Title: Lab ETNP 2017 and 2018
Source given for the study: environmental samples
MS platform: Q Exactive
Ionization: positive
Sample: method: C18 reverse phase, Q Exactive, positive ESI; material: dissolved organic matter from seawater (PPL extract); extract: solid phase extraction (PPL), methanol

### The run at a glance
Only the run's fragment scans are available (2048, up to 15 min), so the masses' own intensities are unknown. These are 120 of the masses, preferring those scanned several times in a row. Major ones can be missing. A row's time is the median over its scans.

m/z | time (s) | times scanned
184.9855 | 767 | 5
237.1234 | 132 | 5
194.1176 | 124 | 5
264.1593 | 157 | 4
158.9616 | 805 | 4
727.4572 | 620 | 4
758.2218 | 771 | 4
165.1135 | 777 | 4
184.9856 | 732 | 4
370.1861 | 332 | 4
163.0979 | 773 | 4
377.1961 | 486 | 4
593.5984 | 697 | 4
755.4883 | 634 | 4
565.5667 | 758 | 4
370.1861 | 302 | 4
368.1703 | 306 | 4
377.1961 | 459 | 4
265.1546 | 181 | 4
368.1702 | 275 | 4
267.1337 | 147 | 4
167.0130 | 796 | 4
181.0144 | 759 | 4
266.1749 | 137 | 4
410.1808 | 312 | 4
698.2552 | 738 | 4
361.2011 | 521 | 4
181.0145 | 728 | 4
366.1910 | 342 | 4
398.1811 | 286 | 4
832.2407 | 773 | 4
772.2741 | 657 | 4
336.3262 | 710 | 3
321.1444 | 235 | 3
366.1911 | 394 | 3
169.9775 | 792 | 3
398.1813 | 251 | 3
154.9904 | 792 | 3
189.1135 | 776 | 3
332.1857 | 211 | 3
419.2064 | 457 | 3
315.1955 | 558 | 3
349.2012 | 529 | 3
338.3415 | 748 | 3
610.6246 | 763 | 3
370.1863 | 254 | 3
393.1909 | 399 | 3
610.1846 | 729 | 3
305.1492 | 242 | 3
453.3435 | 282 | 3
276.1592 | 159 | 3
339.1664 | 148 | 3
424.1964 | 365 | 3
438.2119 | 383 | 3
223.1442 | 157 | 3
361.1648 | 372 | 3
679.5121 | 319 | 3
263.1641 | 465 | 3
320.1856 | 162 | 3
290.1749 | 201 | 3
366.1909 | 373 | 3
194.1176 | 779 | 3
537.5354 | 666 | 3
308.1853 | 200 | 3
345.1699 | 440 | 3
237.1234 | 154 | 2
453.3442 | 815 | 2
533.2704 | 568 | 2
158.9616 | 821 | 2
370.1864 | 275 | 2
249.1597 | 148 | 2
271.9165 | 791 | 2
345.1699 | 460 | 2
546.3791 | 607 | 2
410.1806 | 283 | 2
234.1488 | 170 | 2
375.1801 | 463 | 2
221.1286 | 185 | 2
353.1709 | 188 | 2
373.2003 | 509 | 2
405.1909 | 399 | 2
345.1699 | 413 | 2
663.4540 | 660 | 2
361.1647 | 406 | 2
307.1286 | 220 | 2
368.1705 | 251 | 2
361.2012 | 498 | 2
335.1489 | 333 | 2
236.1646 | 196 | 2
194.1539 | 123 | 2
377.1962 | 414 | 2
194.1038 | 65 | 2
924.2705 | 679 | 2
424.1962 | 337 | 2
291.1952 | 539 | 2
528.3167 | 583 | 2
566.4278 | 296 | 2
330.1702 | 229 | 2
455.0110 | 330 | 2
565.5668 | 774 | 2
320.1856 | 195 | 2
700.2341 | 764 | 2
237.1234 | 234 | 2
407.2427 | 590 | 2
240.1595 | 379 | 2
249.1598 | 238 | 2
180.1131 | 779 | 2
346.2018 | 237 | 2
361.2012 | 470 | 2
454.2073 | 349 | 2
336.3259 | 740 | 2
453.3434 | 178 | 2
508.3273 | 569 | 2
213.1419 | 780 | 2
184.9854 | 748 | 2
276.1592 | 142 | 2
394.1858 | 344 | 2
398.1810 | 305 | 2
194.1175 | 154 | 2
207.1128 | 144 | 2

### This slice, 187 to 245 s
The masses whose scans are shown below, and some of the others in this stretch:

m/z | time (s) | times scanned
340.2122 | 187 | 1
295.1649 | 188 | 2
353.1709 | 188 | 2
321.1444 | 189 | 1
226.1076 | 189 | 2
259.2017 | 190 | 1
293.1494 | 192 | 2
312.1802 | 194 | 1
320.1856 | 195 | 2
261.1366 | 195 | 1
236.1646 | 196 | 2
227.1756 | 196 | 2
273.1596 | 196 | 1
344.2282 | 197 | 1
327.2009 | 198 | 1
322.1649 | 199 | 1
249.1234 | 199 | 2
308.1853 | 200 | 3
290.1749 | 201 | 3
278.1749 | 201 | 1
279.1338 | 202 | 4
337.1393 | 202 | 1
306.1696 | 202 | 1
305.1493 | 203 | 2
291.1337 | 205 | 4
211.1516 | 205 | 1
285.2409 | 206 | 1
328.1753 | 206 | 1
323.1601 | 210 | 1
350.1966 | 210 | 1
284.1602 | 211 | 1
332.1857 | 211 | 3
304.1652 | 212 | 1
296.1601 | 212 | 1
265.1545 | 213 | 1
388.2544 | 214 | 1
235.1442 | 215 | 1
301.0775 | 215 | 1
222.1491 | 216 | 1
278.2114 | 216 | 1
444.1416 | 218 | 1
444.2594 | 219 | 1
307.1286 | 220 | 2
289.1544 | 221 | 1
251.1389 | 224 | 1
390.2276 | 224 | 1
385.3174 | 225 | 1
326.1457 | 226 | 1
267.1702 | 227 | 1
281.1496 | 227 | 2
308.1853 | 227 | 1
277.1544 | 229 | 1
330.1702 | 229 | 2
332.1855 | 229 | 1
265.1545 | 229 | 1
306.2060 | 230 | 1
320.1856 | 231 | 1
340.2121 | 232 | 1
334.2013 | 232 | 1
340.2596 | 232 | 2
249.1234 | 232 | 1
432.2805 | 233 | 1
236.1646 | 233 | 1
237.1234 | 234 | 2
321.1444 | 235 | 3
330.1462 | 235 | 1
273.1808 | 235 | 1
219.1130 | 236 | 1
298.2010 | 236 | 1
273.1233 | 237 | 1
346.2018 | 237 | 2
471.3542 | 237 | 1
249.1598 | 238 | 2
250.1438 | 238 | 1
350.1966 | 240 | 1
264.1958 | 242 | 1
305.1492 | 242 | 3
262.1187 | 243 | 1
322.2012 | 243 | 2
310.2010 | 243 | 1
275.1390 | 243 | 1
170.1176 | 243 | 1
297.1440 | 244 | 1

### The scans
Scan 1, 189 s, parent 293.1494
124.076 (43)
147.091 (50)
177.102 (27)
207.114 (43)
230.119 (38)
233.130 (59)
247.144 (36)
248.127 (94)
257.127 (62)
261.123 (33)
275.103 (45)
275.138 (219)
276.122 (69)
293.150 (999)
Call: The ion is C15H21N2O4+. Estimated probability 1.00.
Fragment ions: 293.150 C15H21N2O4+ precursor; 276.122 C15H18NO4+ (loss of NH3); 275.138 C15H19N2O3+ (loss of H2O); 261.123 C14H17N2O3+ (loss of CH4O); 248.127 C14H18NO3+ (loss of CH3NO); 247.144 C14H19N2O2+ (loss of CH2O2); 207.114 C11H15N2O2+ (loss of C4H6O2); 177.102 C10H13N2O+; 147.091 C9H11N2+; 124.076 C7H10NO+
Candidates for C15H20N2O4 [M+H]+, with the chance of each: Bripiodionen, CC(C)C1OC(=C2C(=O)C(CC(N)=O)N=C2O)C=CC1C: 0.08; Epiderstatin, CC1CC(C)C(O)=NC1=CC(=O)CC1CC(=O)N=C(O)C1: 0.04; not listed: 0.88

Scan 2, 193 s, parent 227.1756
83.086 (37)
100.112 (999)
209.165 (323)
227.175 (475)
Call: The ion is C12H23N2O2+. Estimated probability 1.00.
Fragment ions: 227.175 C12H23N2O2+ precursor; 209.165 C12H21N2O+ (loss of H2O); 100.112 C6H14N+

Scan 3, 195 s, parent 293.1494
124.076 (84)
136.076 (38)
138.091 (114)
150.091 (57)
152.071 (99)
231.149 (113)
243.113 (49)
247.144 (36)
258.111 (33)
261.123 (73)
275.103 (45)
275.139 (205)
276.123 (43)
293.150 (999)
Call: Likely formula C15H20N2O4 ([M+H]+, ion C15H21N2O4+). Estimated probability 0.71.
Fragment ions: 293.150 C15H21N2O4+ precursor; 276.123 C15H18NO4+ (loss of NH3); 275.139 C15H19N2O3+ (loss of H2O); 261.123 C14H17N2O3+ (loss of CH4O); 247.144 C14H19N2O2+ (loss of CH2O2); 243.113 C14H15N2O2+; 231.149 C14H19N2O+ (loss of CH2O3); 152.071 C8H10NO2+; 150.091 C9H12NO+; 138.091 C8H12NO+; 136.076 C8H10NO+; 124.076 C7H10NO+
Candidates for C15H20N2O4 [M+H]+, with the chance of each: Epiderstatin, CC1CC(C)C(O)=NC1=CC(=O)CC1CC(=O)N=C(O)C1: 0.11; Bripiodionen, CC(C)C1OC(=C2C(=O)C(CC(N)=O)N=C2O)C=CC1C: 0.06; not listed: 0.83

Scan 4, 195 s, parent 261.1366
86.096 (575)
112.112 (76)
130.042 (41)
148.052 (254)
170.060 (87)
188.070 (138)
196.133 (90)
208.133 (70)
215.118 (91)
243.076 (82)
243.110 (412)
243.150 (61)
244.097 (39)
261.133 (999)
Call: Fragments with one fitting formula: 112.112 C7H14N+, 86.096 C5H12N+. Often a marker: 86.096 (leucine or isoleucine immonium); isomers are possible.

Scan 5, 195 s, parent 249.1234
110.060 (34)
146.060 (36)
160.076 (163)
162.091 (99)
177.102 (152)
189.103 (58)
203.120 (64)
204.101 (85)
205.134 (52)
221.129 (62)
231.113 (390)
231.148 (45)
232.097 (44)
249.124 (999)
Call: The ion is C13H17N2O3+. Estimated probability 1.00.
Fragment ions: 249.124 C13H17N2O3+ precursor; 232.097 C13H14NO3+ (loss of NH3); 231.113 C13H15N2O2+ (loss of H2O); 221.129 C12H17N2O2+ (loss of CO); 205.134 C12H17N2O+ (loss of CO2); 204.101 C12H14NO2+ (loss of CH3NO); 177.102 C10H13N2O+ (loss of C3H4O2); 162.091 C10H12NO+ (loss of C3H5NO2); 160.076 C10H10NO+ (loss of C3H7NO2); 146.060 C9H8NO+; 110.060 C6H8NO+

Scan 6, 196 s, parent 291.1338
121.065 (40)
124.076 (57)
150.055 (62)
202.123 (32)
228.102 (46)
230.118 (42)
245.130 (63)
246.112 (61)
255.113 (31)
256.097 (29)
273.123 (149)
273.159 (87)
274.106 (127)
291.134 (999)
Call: The ion is C15H19N2O4+. Estimated probability 1.00.
Fragment ions: 291.134 C15H19N2O4+ precursor; 274.106 C15H16NO4+ (loss of NH3); 273.123 C15H17N2O3+ (loss of H2O); 256.097 C15H14NO3+ (loss of H2O + NH3); 255.113 C15H15N2O2+ (loss of 2 H2O); 246.112 C14H16NO3+ (loss of CH3NO); 230.118 C14H16NO2+ (loss of CH3NO2); 228.102 C14H14NO2+ (loss of CH5NO2); 202.123 C13H16NO+ (loss of C2H3NO3); 150.055 C8H8NO2+; 124.076 C7H10NO+; 121.065 C8H9O+

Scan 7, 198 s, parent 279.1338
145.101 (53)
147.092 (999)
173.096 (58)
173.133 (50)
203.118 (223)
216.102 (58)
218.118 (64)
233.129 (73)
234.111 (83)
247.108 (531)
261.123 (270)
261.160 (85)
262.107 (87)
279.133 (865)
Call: Likely formula C14H18N2O4 ([M+H]+, ion C14H19N2O4+). Estimated probability 0.78.
Fragment ions: 279.133 C14H19N2O4+ precursor; 262.107 C14H16NO4+ (loss of NH3); 261.123 C14H17N2O3+ (loss of H2O); 247.108 C13H15N2O3+ (loss of CH4O); 234.111 C13H16NO3+ (loss of CH3NO); 233.129 C13H17N2O2+ (loss of CH2O2); 218.118 C13H16NO2+ (loss of CH3NO2); 216.102 C13H14NO2+ (loss of CH5NO2); 203.118 C12H15N2O+ (loss of C2H4O3); 173.133 C13H17+; 173.096 C12H13O+; 147.092 C9H11N2+; 145.101 C11H13+
Candidates for C14H18N2O4 [M+H]+, with the chance of each: alpha-ribazole, Cc1cc2ncn(C3OC(CO)C(O)C3O)c2cc1C: 0.13; not listed: 0.87

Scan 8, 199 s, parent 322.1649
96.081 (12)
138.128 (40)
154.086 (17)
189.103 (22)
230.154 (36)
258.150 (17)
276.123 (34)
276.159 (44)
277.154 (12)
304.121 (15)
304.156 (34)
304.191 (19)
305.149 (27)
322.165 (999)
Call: Likely formula C17H23NO5 ([M+H]+, ion C17H24NO5+). Estimated probability 0.85.
Fragment ions: 322.165 C17H24NO5+ precursor; 276.159 C16H22NO3+ (loss of CH2O2); 276.123 C15H18NO4+ (loss of C2H6O); 258.150 C16H20NO2+ (loss of CH2O2 + H2O); 230.154 C15H20NO+ (loss of C2H4O4); 154.086 C8H12NO2+; 138.128 C9H16N+; 96.081 C6H10N+

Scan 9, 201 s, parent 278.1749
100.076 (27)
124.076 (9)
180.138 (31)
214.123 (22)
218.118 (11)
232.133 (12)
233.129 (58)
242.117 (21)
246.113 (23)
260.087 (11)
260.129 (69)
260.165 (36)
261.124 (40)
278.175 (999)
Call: The ion is C16H24NO3+.

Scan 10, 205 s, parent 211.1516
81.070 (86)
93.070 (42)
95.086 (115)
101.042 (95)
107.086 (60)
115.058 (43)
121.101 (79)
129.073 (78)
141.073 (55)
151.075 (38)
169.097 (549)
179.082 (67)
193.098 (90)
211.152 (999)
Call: The ion is C13H23S+. A better scan would help confirm this.

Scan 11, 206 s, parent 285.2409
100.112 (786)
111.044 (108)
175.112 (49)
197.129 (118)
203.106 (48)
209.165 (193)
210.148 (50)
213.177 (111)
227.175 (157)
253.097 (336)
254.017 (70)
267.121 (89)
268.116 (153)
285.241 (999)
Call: Unassigned.

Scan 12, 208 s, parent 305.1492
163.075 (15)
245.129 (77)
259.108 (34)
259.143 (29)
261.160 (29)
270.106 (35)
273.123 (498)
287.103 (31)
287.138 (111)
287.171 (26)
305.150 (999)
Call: Likely formula C16H20N2O4 ([M+H]+, ion C16H21N2O4+). Estimated probability 0.87.
Fragment ions: 305.150 C16H21N2O4+ precursor; 273.123 C15H17N2O3+ (loss of CH4O); 261.160 C15H21N2O2+ (loss of CO2); 259.108 C14H15N2O3+ (loss of C2H6O); 245.129 C14H17N2O2+ (loss of C2H4O2)
Candidates for C16H20N2O4 [M+H]+, with the chance of each: Tomaymycin, CC=C1CC2C(OC)Nc3cc(O)c(OC)cc3C(=O)N2C1: 0.39; not listed: 0.61

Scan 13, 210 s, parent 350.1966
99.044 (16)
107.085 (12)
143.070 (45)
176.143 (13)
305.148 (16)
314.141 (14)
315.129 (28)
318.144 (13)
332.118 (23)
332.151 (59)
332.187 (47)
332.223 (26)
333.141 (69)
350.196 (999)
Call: Losses from the precursor: H2O to 332.187. Fragments with one fitting formula: 143.070 C7H11O3+, 107.085 C8H11+, 99.044 C5H7O2+.

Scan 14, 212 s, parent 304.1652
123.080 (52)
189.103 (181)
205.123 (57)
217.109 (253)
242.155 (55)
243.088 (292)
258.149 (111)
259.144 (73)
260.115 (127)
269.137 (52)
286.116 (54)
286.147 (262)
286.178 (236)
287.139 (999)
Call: Best ion formula, uncertain: C16H22N3O3+. Estimated probability 0.63.
Fragment ions: 287.139 C16H19N2O3+ (loss of NH3); 259.144 C15H19N2O2+ (loss of CH3NO); 217.109 C13H15NO2+•; 205.123 C13H17O2+ (loss of C3H5N3O); 189.103 C11H13N2O+; 123.080 C8H11O+

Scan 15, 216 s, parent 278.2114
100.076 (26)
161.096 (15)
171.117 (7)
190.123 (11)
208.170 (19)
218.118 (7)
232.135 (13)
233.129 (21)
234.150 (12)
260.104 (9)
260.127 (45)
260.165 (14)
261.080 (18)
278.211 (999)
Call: Fragments with one fitting formula: 100.076 C5H10NO+.

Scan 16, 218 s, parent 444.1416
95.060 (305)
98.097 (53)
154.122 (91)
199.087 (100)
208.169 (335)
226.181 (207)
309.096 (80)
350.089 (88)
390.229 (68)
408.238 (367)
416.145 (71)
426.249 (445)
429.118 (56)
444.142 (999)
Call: Fragments with one fitting formula: 154.122 C9H16NO+, 98.097 C6H12N+, 95.060 C5H7N2+.

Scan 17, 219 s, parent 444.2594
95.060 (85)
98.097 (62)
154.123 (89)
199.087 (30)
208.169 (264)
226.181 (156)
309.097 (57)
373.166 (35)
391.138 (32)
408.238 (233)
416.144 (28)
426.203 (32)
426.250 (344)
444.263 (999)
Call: Losses from the precursor: 2 H2O to 408.238. Fragments with one fitting formula: 154.123 C9H16NO+, 98.097 C6H12N+, 95.060 C5H7N2+.

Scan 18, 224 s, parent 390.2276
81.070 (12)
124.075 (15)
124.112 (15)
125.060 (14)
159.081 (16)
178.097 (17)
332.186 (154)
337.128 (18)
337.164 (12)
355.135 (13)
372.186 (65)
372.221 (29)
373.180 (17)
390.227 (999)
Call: Best ion formula, uncertain: C22H32NO5+. Estimated probability 0.81.
Fragment ions: 390.227 C22H32NO5+ precursor; 332.186 C19H26NO4+ (loss of C3H6O); 159.081 C11H11O+; 125.060 C7H9O2+; 124.112 C8H14N+; 124.075 C7H10NO+; 81.070 C6H9+

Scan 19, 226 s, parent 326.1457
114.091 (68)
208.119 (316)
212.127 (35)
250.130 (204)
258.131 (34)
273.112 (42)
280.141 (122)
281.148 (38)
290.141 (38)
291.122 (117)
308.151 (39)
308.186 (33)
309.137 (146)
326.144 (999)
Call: Losses from the precursor: CH2O2 to 280.141. Fragments with one fitting formula: 114.091 C6H12NO+.

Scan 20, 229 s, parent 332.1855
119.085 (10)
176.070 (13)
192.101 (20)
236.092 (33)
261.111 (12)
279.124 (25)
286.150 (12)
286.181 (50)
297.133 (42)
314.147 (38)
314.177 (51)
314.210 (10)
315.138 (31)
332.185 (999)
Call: The ion is C19H26NO4+. Estimated probability 0.98.
Fragment ions: 332.185 C19H26NO4+ precursor; 286.181 C18H24NO2+ (loss of CH2O2); 261.111 C15H17O4+ (loss of C4H9N); 236.092 C12H14NO4+ (loss of C7H12); 192.101 C11H14NO2+; 176.070 C10H10NO2+; 119.085 C9H11+

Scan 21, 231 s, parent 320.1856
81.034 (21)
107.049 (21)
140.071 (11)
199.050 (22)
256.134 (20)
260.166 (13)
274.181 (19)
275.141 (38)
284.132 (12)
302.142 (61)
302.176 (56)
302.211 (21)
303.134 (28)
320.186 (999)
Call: The ion is C18H26NO4+. Estimated probability 0.91.
Fragment ions: 320.186 C18H26NO4+ precursor; 302.176 C18H24NO3+ (loss of H2O); 274.181 C17H24NO2+ (loss of CH2O2); 256.134 C16H18NO2+; 140.071 C7H10NO2+; 107.049 C7H7O+; 81.034 C5H5O+

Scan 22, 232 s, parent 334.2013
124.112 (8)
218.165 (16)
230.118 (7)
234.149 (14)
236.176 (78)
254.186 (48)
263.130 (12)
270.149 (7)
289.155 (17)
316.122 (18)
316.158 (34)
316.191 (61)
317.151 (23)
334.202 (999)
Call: The ion is C19H28NO4+. A better scan would help confirm this.

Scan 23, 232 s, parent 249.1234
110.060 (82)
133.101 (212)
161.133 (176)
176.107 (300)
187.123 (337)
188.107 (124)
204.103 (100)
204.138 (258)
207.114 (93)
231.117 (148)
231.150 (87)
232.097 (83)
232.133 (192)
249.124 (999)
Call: Best ion formula, uncertain: C13H17N2O3+. Estimated probability 0.54.
Fragment ions: 249.124 C13H17N2O3+ precursor; 232.097 C13H14NO3+ (loss of NH3); 207.114 C11H15N2O2+ (loss of C2H2O); 204.103 C12H14NO2+ (loss of CH3NO); 188.107 C12H14NO+ (loss of CH3NO2); 187.123 C12H15N2+ (loss of CH2O3); 176.107 C11H14NO+ (loss of C2H3NO2); 161.133 C12H17+ (loss of CN2O3); 133.101 C10H13+; 110.060 C6H8NO+

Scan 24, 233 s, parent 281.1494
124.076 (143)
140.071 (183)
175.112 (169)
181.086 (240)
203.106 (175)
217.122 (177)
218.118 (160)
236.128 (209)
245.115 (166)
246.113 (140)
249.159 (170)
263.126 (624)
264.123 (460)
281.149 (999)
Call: Best ion formula, uncertain: C14H21N2O4+. Estimated probability 0.56.
Fragment ions: 281.149 C14H21N2O4+ precursor; 264.123 C14H18NO4+ (loss of NH3); 246.113 C14H16NO3+ (loss of H2O + NH3); 236.128 C13H18NO3+ (loss of CH3NO); 218.118 C13H16NO2+ (loss of CH5NO2); 203.106 C13H15O2+ (loss of CH6N2O2); 181.086 C10H13O3+; 175.112 C12H15O+; 140.071 C7H10NO2+; 124.076 C7H10NO+

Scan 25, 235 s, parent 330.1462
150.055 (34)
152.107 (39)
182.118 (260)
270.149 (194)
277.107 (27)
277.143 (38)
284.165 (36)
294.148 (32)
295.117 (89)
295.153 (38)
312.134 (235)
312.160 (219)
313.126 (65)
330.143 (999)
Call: Losses from the precursor: H2O to 312.134. Fragments with one fitting formula: 152.107 C9H14NO+.

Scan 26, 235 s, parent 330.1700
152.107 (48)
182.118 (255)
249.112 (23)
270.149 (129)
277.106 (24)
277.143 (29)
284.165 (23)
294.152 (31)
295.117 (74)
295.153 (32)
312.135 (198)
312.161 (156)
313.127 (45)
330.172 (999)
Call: Best ion formula, uncertain: C19H24NO4+. Estimated probability 0.71.
Fragment ions: 330.172 C19H24NO4+ precursor; 312.135 C19H20O4+•; 284.165 C18H22NO2+ (loss of CH2O2); 277.143 C16H21O4+ (loss of C3H3N); 270.149 C17H20NO2+ (loss of C2H4O2); 249.112 C14H17O4+ (loss of C5H7N); 182.118 C10H16NO2+; 152.107 C9H14NO+

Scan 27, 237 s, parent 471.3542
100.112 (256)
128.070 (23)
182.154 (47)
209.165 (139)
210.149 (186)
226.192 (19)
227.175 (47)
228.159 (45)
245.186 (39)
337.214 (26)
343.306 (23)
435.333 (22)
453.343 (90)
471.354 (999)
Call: [M+H]+ of C24H46N4O5; a weak lead is NCCCCCCNC(=O)CCCCC(=O)NCCCCCCNC(=O)CCCCC(=O)O or something close to it. Estimated probability 0.52.
Fragment ions: 471.354 C24H47N4O5+ precursor; 453.343 C24H45N4O4+ (loss of H2O); 435.333 C24H43N4O3+ (loss of 2 H2O); 343.306 C18H39N4O2+; 245.186 C12H25N2O3+; 228.159 C12H22NO3+; 227.175 C12H23N2O2+; 226.192 C12H24N3O+; 210.149 C12H20NO2+; 209.165 C12H21N2O+; 182.154 C11H20NO+; 128.070 C6H10NO2+; 100.112 C6H14N+
Candidates for C24H46N4O5 [M+H]+, with the chance of each: NCCCCCCNC(=O)CCCCC(=O)NCCCCCCNC(=O)CCCCC(=O)O: 0.40; not listed: 0.60

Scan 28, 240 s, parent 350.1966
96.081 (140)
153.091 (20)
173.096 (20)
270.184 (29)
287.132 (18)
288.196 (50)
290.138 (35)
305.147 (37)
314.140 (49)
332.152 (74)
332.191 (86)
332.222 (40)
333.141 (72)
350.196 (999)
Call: Best ion formula, uncertain: C19H28NO5+.

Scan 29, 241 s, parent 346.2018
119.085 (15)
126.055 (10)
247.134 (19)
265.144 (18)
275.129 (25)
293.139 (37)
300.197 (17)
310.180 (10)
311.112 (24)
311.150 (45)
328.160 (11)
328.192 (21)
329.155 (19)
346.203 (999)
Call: Best ion formula, uncertain: C20H28NO4+.

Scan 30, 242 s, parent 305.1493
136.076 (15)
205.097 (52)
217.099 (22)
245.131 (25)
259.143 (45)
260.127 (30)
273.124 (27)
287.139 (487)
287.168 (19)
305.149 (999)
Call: The ion is C16H21N2O4+. Estimated probability 0.99.
Fragment ions: 305.149 C16H21N2O4+ precursor; 287.139 C16H19N2O3+ (loss of H2O); 273.124 C15H17N2O3+ (loss of CH4O); 260.127 C15H18NO3+ (loss of CH3NO); 205.097 C11H13N2O2+

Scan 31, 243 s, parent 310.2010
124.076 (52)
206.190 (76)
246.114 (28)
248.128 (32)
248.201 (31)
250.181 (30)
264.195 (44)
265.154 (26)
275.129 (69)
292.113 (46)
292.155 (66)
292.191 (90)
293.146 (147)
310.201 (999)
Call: Best ion formula, uncertain: C17H28NO4+.

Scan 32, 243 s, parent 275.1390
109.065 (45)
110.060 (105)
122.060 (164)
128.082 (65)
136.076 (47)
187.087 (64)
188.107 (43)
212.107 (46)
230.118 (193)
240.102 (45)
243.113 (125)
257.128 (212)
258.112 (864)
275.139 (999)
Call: The ion is C15H19N2O3+. Estimated probability 1.00.
Fragment ions: 275.139 C15H19N2O3+ precursor; 258.112 C15H16NO3+ (loss of NH3); 257.128 C15H17N2O2+ (loss of H2O); 243.113 C14H15N2O2+ (loss of CH4O); 240.102 C15H14NO2+ (loss of H2O + NH3); 230.118 C14H16NO2+ (loss of CH3NO); 212.107 C14H14NO+ (loss of CH5NO2); 188.107 C12H14NO+ (loss of C3H5NO2); 187.087 C11H11N2O+ (loss of C4H8O2); 136.076 C8H10NO+; 122.060 C7H8NO+; 110.060 C6H8NO+; 109.065 C7H9O+

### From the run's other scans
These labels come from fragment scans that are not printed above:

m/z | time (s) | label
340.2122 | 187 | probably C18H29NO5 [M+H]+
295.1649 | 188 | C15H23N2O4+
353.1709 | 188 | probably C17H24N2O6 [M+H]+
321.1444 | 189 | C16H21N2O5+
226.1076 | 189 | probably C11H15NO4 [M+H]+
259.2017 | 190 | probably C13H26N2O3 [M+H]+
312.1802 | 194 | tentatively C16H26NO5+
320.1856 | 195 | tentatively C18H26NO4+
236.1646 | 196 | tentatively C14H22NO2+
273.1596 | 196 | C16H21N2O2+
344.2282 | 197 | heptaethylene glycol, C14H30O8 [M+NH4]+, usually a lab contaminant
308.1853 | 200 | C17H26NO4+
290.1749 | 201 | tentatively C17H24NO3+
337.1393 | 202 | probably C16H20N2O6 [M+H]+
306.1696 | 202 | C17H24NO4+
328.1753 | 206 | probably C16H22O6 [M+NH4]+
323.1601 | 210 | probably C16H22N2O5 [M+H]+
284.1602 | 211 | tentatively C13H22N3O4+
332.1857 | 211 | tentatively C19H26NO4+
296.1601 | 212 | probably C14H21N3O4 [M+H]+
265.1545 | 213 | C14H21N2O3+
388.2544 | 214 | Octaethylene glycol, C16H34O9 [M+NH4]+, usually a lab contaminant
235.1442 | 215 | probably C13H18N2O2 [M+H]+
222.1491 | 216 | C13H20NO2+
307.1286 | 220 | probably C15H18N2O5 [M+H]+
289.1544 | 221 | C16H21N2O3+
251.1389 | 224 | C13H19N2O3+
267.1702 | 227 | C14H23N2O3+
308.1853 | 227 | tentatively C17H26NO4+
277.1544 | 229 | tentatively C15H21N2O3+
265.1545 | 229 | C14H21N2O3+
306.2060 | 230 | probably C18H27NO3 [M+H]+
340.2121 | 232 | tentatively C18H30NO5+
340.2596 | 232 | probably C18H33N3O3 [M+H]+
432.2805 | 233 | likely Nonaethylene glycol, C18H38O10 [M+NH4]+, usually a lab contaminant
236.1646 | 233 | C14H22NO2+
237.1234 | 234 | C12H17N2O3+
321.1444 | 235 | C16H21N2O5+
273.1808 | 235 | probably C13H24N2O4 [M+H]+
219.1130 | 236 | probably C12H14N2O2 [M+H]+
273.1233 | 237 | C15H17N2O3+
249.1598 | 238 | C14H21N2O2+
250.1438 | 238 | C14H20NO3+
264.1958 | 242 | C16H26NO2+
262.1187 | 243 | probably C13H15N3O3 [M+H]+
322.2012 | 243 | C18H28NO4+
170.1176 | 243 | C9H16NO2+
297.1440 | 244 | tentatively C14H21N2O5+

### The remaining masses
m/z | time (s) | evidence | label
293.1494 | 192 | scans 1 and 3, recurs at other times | probably C15H20N2O4 [M+H]+ (perhaps background, or a peak's tail)
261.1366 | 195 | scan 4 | unlabelled
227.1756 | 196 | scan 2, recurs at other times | C12H23N2O2+ (perhaps background, or a peak's tail)
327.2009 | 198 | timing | probably [M+H]+ of the molecule that gives 344.2282 (heptaethylene glycol), usually a lab contaminant
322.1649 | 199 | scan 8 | probably C17H23NO5 [M+H]+
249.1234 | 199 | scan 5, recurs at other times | C13H17N2O3+ (perhaps background, or a peak's tail)
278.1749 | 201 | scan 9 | probably C16H24NO3+
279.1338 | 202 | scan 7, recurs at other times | probably C14H18N2O4 [M+H]+ (perhaps background, or a peak's tail)
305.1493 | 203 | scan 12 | probably C16H20N2O4 [M+H]+
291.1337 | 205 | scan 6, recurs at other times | C15H19N2O4+ (perhaps background, or a peak's tail)
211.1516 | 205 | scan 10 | probably C13H23S+
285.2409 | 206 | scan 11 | unlabelled
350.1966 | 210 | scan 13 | unlabelled
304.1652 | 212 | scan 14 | tentatively C16H22N3O3+
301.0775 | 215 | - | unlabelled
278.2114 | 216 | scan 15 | unlabelled
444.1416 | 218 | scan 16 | unlabelled
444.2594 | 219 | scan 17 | unlabelled
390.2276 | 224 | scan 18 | tentatively C22H32NO5+
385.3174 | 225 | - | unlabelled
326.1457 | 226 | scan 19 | unlabelled
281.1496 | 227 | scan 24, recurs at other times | tentatively C14H21N2O4+ (perhaps background, or a peak's tail)
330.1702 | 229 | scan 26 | tentatively C19H24NO4+
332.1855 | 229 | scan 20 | C19H26NO4+
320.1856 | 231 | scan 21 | C18H26NO4+
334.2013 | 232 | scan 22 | probably C19H28NO4+
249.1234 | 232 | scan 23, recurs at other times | tentatively C13H17N2O3+ (perhaps background, or a peak's tail)
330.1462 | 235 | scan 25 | unlabelled
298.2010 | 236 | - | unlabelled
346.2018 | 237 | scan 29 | tentatively C20H28NO4+
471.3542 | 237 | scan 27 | tentatively NCCCCCCNC(=O)CCCCC(=O)NCCCCCCNC(=O)CCCCC(=O)O or an isomer, C24H46N4O5 [M+H]+, usually a lab contaminant
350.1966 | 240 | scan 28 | tentatively C19H28NO5+
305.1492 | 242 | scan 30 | C16H21N2O4+
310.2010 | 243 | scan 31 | tentatively C17H28NO4+
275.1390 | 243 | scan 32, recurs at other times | C15H19N2O3+ (perhaps background, or a peak's tail)

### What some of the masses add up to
- At 197 s, 2 masses probably come from one molecule, heptaethylene glycol (C14H30O8), usually a lab contaminant: 344.2282 [M+NH4]+ and 327.2009 [M+H]+.